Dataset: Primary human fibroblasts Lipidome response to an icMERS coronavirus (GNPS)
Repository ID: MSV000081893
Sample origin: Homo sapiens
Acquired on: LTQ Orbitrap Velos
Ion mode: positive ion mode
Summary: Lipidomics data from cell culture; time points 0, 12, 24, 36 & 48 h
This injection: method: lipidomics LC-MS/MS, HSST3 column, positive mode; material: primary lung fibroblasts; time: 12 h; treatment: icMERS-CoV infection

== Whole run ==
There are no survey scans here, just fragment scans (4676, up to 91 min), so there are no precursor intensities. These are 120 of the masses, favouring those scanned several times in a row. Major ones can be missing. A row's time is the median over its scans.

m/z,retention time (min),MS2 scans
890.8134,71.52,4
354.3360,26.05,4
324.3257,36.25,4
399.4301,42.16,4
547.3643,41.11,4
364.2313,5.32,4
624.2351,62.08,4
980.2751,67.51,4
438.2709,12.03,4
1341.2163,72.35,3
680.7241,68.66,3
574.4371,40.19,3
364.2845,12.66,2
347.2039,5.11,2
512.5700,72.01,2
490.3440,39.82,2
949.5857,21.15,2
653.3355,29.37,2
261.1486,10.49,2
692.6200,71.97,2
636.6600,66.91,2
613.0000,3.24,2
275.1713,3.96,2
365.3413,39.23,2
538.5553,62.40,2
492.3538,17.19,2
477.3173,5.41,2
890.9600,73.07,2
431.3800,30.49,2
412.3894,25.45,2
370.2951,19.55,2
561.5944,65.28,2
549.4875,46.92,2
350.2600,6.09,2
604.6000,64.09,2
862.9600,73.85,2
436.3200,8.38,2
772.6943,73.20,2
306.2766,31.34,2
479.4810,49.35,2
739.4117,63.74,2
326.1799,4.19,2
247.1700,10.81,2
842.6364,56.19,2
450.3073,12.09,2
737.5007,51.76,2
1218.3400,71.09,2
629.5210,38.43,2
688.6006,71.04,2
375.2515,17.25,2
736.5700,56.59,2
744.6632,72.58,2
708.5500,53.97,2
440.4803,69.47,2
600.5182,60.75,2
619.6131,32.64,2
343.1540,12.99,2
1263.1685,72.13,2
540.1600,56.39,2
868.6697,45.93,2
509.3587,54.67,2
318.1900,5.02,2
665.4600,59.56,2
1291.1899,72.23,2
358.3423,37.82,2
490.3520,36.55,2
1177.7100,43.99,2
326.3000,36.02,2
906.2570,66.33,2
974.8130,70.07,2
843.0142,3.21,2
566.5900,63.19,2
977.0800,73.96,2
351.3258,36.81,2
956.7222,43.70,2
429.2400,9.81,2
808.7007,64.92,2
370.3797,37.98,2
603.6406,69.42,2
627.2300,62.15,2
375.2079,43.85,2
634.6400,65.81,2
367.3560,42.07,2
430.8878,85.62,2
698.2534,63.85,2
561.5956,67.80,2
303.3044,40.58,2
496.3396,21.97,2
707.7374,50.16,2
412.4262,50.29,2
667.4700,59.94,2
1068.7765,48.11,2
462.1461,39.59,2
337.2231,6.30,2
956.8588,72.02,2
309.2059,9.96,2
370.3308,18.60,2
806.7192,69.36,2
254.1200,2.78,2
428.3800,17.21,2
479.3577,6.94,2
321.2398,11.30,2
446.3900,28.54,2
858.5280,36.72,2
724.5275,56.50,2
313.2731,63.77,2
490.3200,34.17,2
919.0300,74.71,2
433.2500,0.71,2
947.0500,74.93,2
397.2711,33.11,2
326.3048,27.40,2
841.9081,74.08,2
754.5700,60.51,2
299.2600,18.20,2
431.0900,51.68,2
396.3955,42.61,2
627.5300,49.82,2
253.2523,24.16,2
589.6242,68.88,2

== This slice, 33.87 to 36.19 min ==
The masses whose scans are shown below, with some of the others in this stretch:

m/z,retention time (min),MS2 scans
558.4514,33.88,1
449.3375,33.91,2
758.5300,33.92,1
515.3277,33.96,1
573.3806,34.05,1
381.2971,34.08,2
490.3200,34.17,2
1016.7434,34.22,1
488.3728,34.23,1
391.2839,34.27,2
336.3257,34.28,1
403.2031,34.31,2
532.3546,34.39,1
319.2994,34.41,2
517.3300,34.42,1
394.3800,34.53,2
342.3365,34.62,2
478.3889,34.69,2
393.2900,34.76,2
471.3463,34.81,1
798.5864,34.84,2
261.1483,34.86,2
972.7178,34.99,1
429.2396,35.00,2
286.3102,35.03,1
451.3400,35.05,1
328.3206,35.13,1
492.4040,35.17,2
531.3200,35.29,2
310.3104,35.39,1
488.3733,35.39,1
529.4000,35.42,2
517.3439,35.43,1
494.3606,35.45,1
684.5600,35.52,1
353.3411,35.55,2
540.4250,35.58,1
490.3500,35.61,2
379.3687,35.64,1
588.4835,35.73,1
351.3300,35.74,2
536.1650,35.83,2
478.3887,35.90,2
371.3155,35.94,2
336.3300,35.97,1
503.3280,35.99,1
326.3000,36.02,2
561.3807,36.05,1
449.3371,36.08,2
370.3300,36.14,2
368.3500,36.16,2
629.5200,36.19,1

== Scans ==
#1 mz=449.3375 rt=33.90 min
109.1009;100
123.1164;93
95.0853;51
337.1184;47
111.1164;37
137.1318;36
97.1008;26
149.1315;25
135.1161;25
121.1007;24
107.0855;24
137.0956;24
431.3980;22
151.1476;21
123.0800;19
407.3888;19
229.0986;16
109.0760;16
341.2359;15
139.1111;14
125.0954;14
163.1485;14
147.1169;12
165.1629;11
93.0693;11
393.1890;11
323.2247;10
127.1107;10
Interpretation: Small ions: 165.1629 C12H21+, 163.1485 C12H19+, 151.1476 C11H19+, 147.1169 C11H15+, 137.1318 C10H17+, 135.1161 C10H15+, 123.1164 C9H15+, 121.1007 C9H13+, 111.1164 C8H15+, 109.1009 C8H13+, 109.0760 C6H9N2+, 107.0855 C8H11+, 97.1008 C7H13+, 95.0853 C7H11+, 93.0693 C7H9+. Tentative formulas, best first: C26H45N2O4+ 0.34.

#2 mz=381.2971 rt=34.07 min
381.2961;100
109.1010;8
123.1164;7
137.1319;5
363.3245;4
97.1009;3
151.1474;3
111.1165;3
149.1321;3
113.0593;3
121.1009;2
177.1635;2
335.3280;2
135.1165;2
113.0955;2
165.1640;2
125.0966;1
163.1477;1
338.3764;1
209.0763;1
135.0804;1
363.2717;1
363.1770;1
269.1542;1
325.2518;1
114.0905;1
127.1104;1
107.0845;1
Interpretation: Best ion formula, uncertain: C21H42NaO4+. Estimated probability 0.78.
Peak formulas, by exact mass: 381.2961 C21H42NaO4+ (precursor) | 177.1635 C13H21+ | 165.1640 C12H21+ | 163.1477 C12H19+ | 151.1474 C11H19+ | 149.1321 C11H17+ | 137.1319 C10H17+ | 135.1165 C10H15+ | 135.0804 C9H11O+ | 127.1104 C8H15O+ | 125.0966 C8H13O+ | 123.1164 C9H15+ | 121.1009 C9H13+ | 113.0955 C7H13O+ | 113.0593 C6H9O2+ | 111.1165 C8H15+ | 109.1010 C8H13+ | 107.0845 C8H11+ | 97.1009 C7H13+

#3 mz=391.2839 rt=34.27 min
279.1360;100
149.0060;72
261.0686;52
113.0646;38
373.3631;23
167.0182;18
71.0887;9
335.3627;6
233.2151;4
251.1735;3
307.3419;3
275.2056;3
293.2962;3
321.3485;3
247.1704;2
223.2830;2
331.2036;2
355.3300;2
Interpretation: Best ion formula, uncertain: C24H39O4+. Some main peaks are unassigned, so the spectrum may be mixed.

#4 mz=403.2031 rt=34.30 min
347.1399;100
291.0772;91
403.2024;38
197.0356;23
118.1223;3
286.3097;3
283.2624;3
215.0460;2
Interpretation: Best ion formula, uncertain: C23H32O4P+. Estimated probability 0.60.
Possible structures for C23H31O4P [M+H]+ (probability): Cc1cc2c(c(C(C)(C)C)c1)OP(=O)(O)Oc1c(cc(C)cc1C(C)(C)C)C2: 0.16 | none of these: 0.84
Peak formulas, by exact mass: 403.2024 C23H32O4P+ (precursor) | 347.1399 C19H24O4P+ | 291.0772 C15H16O4P+ | 197.0356 C9H10O3P+

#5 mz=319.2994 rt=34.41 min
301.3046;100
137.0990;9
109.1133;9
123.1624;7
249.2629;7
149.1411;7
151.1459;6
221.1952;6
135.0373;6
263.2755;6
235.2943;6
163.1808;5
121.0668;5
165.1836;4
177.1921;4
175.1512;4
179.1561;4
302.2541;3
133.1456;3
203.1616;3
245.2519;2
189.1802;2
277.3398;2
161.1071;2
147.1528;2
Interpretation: Ion formula C22H39O+; adduct and structure open. A better scan would help confirm this. Some main peaks are unassigned, so the spectrum may be mixed.

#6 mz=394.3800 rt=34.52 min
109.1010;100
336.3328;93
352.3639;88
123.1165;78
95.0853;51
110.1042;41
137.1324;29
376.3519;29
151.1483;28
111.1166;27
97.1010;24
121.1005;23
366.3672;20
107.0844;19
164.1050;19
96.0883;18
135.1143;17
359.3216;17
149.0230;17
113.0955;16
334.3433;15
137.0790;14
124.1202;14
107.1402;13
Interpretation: Small ions: 151.1483 C11H19+, 137.1324 C10H17+, 123.1165 C9H15+, 121.1005 C9H13+, 111.1166 C8H15+, 109.1010 C8H13+, 97.1010 C7H13+, 95.0853 C7H11+.

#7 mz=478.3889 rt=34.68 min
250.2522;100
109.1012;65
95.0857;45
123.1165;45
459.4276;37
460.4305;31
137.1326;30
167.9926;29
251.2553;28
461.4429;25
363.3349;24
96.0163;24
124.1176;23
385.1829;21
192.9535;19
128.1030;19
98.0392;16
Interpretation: Best ion formula, uncertain: C29H52NO4+.

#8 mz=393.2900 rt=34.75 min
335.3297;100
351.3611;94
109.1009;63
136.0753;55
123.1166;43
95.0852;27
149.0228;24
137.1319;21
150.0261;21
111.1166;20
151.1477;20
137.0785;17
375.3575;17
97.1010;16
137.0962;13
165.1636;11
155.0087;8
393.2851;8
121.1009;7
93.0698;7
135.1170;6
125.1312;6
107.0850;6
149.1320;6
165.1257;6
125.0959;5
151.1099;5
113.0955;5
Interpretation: Small ions: 165.1636 C12H21+, 151.1477 C11H19+, 149.1320 C11H17+, 137.1319 C10H17+, 135.1170 C10H15+, 125.1312 C9H17+, 123.1166 C9H15+, 121.1009 C9H13+, 111.1166 C8H15+, 109.1009 C8H13+, 107.0850 C8H11+, 97.1010 C7H13+, 95.0852 C7H11+, 93.0698 C7H9+.

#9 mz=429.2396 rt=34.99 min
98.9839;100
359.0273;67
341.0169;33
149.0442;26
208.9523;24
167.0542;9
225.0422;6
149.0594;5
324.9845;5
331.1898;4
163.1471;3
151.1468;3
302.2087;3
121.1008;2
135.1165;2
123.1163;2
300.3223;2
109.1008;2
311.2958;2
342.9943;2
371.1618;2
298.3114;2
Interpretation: Likely siloxane background ion. Estimated probability 0.95.

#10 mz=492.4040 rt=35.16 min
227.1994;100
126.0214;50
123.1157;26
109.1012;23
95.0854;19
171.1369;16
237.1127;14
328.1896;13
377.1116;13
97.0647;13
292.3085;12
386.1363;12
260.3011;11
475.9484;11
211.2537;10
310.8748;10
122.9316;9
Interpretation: Best ion formula, uncertain: C30H54NO4+. Estimated probability 0.70.
Peak formulas, by exact mass: 237.1127 C13H17O4+ | 227.1994 C14H27O2+ | 171.1369 C10H19O2+ | 123.1157 C9H15+ | 109.1012 C8H13+ | 97.0647 C6H9O+ | 95.0854 C7H11+

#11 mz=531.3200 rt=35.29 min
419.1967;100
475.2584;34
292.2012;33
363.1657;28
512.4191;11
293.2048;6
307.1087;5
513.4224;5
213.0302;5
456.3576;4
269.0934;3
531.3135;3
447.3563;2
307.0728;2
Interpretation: Best ion formula, uncertain: C31H48O5P+. Estimated probability 0.62.
Peak formulas, by exact mass: 475.2584 C27H40O5P+ | 419.1967 C23H32O5P+ | 307.1087 C16H20O4P+ | 213.0302 C9H10O4P+

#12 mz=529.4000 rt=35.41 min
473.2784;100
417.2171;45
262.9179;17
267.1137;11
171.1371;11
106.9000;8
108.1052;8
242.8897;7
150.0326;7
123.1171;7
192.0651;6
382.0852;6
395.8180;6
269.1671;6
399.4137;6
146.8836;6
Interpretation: Ion formula C32H53N2O4+; adduct and structure open. This ion alone may not settle the call.

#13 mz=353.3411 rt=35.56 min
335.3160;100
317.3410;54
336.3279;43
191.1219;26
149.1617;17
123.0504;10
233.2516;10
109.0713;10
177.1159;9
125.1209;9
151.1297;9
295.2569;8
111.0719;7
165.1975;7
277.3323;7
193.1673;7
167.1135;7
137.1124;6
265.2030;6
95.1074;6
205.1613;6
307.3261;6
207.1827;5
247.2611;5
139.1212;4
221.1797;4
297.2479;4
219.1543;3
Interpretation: Ion formula C23H45O2+; adduct and structure open. A better scan would help confirm this. Some main peaks are unassigned, so the spectrum may be mixed.

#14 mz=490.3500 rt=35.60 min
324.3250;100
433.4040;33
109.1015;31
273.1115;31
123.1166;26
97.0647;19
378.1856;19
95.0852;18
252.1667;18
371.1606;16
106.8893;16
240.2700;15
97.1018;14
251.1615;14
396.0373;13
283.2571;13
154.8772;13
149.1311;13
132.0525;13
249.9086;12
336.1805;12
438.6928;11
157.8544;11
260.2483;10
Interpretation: Small ions: 123.1166 C9H15+, 109.1015 C8H13+, 97.1018 C7H13+, 95.0852 C7H11+.

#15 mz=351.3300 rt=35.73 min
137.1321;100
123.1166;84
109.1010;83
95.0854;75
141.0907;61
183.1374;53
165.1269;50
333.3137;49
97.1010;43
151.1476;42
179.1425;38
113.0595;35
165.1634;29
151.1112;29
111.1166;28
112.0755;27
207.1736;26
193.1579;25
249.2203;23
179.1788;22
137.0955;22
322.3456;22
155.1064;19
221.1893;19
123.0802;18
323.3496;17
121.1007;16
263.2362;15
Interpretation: Small ions: 151.1476 C11H19+, 137.1321 C10H17+, 123.1166 C9H15+, 121.1007 C9H13+, 111.1166 C8H15+, 109.1010 C8H13+, 97.1010 C7H13+, 95.0854 C7H11+.

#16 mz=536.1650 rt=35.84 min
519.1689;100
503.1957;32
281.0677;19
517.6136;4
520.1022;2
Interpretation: Likely siloxane background ion. A better scan would help confirm this. Estimated probability 0.93.

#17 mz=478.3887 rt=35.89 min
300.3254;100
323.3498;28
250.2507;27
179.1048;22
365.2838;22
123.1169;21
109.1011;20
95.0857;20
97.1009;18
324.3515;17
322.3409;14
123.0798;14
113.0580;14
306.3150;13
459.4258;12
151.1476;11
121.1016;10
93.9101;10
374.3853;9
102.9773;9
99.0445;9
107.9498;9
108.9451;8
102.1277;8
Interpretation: Best ion formula, uncertain: C29H52NO4+. Estimated probability 0.62.
Peak formulas, by exact mass: 365.2838 C26H37O+ | 306.3150 C21H40N+ | 300.3254 C19H42NO+ | 250.2507 C17H32N+ | 151.1476 C11H19+ | 123.1169 C9H15+ | 123.0798 C8H11O+ | 121.1016 C9H13+ | 109.1011 C8H13+ | 102.1277 C6H16N+ | 99.0445 C5H7O2+ | 97.1009 C7H13+ | 95.0857 C7H11+

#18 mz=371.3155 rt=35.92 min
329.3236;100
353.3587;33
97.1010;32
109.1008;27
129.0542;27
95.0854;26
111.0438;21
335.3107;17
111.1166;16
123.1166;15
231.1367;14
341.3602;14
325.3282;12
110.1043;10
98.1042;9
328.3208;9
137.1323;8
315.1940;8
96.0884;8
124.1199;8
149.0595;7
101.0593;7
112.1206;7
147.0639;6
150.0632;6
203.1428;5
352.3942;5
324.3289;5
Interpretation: Best ion formula, uncertain: C22H43O4+. A better scan would help confirm this.

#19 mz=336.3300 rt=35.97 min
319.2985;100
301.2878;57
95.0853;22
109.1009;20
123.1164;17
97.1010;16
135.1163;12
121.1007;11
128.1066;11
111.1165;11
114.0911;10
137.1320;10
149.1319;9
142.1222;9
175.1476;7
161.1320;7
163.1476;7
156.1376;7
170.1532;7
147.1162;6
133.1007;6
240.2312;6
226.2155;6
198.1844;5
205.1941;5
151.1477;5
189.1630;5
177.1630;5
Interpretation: Small ions: 135.1163 C10H15+, 133.1007 C10H13+, 123.1164 C9H15+, 121.1007 C9H13+, 111.1165 C8H15+, 109.1009 C8H13+, 97.1010 C7H13+, 95.0853 C7H11+.

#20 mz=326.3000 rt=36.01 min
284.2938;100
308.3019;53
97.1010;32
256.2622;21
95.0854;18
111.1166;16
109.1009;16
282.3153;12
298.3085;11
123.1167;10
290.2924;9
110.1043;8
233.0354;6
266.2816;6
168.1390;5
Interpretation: Small ions: 123.1167 C9H15+, 111.1166 C8H15+, 109.1009 C8H13+, 97.1010 C7H13+, 95.0854 C7H11+.

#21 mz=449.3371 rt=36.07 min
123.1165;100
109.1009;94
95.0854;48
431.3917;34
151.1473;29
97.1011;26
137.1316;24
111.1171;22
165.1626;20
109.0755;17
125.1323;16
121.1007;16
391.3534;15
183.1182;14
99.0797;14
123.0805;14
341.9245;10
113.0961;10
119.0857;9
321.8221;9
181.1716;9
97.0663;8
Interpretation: Tentative formulas, best first: C26H45N2O4+ 0.53. If right, neutral C26H44N2O4, [M+H]+. Assuming C26H45N2O4+: assigned ions: 165.1626 C12H21+, 151.1473 C11H19+, 137.1316 C10H17+, 125.1323 C9H17+, 123.1165 C9H15+, 123.0805 C8H11O+, 121.1007 C9H13+, 119.0857 C9H11+, 113.0961 C7H13O+, 111.1171 C8H15+, 109.1009 C8H13+, 109.0755 C6H9N2+, 99.0797 C6H11O+, 97.1011 C7H13+, 95.0854 C7H11+.

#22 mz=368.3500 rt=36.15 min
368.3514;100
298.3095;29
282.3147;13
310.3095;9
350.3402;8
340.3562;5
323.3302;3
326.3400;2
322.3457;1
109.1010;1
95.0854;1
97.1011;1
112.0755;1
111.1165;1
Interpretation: Best ion formula, uncertain: C23H46NO2+. A better scan would help confirm this. Estimated probability 0.85.
Peak formulas, by exact mass: 368.3514 C23H46NO2+ (precursor) | 350.3402 C23H44NO+ | 340.3562 C22H46NO+ | 326.3400 C21H44NO+ | 323.3302 C22H43O+ | 322.3457 C22H44N+ | 310.3095 C20H40NO+ | 298.3095 C19H40NO+ | 282.3147 C19H40N+

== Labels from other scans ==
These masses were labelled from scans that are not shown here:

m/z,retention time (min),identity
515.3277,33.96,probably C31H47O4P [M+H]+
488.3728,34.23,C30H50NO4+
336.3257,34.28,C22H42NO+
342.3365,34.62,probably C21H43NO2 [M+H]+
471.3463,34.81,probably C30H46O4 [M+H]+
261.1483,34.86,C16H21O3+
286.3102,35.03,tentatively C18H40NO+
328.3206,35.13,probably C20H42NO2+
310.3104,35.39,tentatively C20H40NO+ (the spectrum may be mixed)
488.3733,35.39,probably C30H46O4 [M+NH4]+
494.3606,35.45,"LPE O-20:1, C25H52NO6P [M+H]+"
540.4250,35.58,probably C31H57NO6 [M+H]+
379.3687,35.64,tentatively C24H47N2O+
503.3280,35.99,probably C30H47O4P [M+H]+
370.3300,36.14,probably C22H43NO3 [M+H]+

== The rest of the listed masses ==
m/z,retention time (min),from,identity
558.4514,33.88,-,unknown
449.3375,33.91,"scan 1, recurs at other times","unknown (perhaps background, or a peak's tail)"
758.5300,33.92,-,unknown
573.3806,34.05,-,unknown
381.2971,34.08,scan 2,tentatively C21H42NaO4+
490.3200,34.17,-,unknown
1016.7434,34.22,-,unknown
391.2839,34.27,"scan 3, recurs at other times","tentatively C24H39O4+ (the spectrum may be mixed) (perhaps background, or a peak's tail)"
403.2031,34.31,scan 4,tentatively C23H32O4P+
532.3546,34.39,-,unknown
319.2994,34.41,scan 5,probably C22H39O+ (the spectrum may be mixed)
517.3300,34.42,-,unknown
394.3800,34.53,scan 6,unknown
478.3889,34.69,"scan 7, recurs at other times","tentatively C29H52NO4+ (perhaps background, or a peak's tail)"
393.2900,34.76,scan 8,unknown
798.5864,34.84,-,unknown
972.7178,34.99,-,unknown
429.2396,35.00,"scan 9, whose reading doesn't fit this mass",unknown
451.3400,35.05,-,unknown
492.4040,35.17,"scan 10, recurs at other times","tentatively C30H54NO4+ (perhaps background, or a peak's tail)"
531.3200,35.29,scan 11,tentatively C31H48O5P+
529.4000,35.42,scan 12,probably C32H53N2O4+
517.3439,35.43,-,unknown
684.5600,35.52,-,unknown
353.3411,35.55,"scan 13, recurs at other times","probably C23H45O2+ (the spectrum may be mixed) (perhaps background, or a peak's tail)"
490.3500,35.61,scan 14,unknown
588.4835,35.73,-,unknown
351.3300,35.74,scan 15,unknown
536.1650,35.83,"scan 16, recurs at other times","probably a siloxane background ion (perhaps background, or a peak's tail)"
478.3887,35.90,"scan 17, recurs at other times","tentatively C29H52NO4+ (perhaps background, or a peak's tail)"
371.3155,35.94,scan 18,tentatively C22H43O4+
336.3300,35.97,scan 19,unknown
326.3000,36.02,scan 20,unknown
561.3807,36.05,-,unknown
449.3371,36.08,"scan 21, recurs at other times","unknown (perhaps background, or a peak's tail)"
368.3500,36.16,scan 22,tentatively C23H46NO2+
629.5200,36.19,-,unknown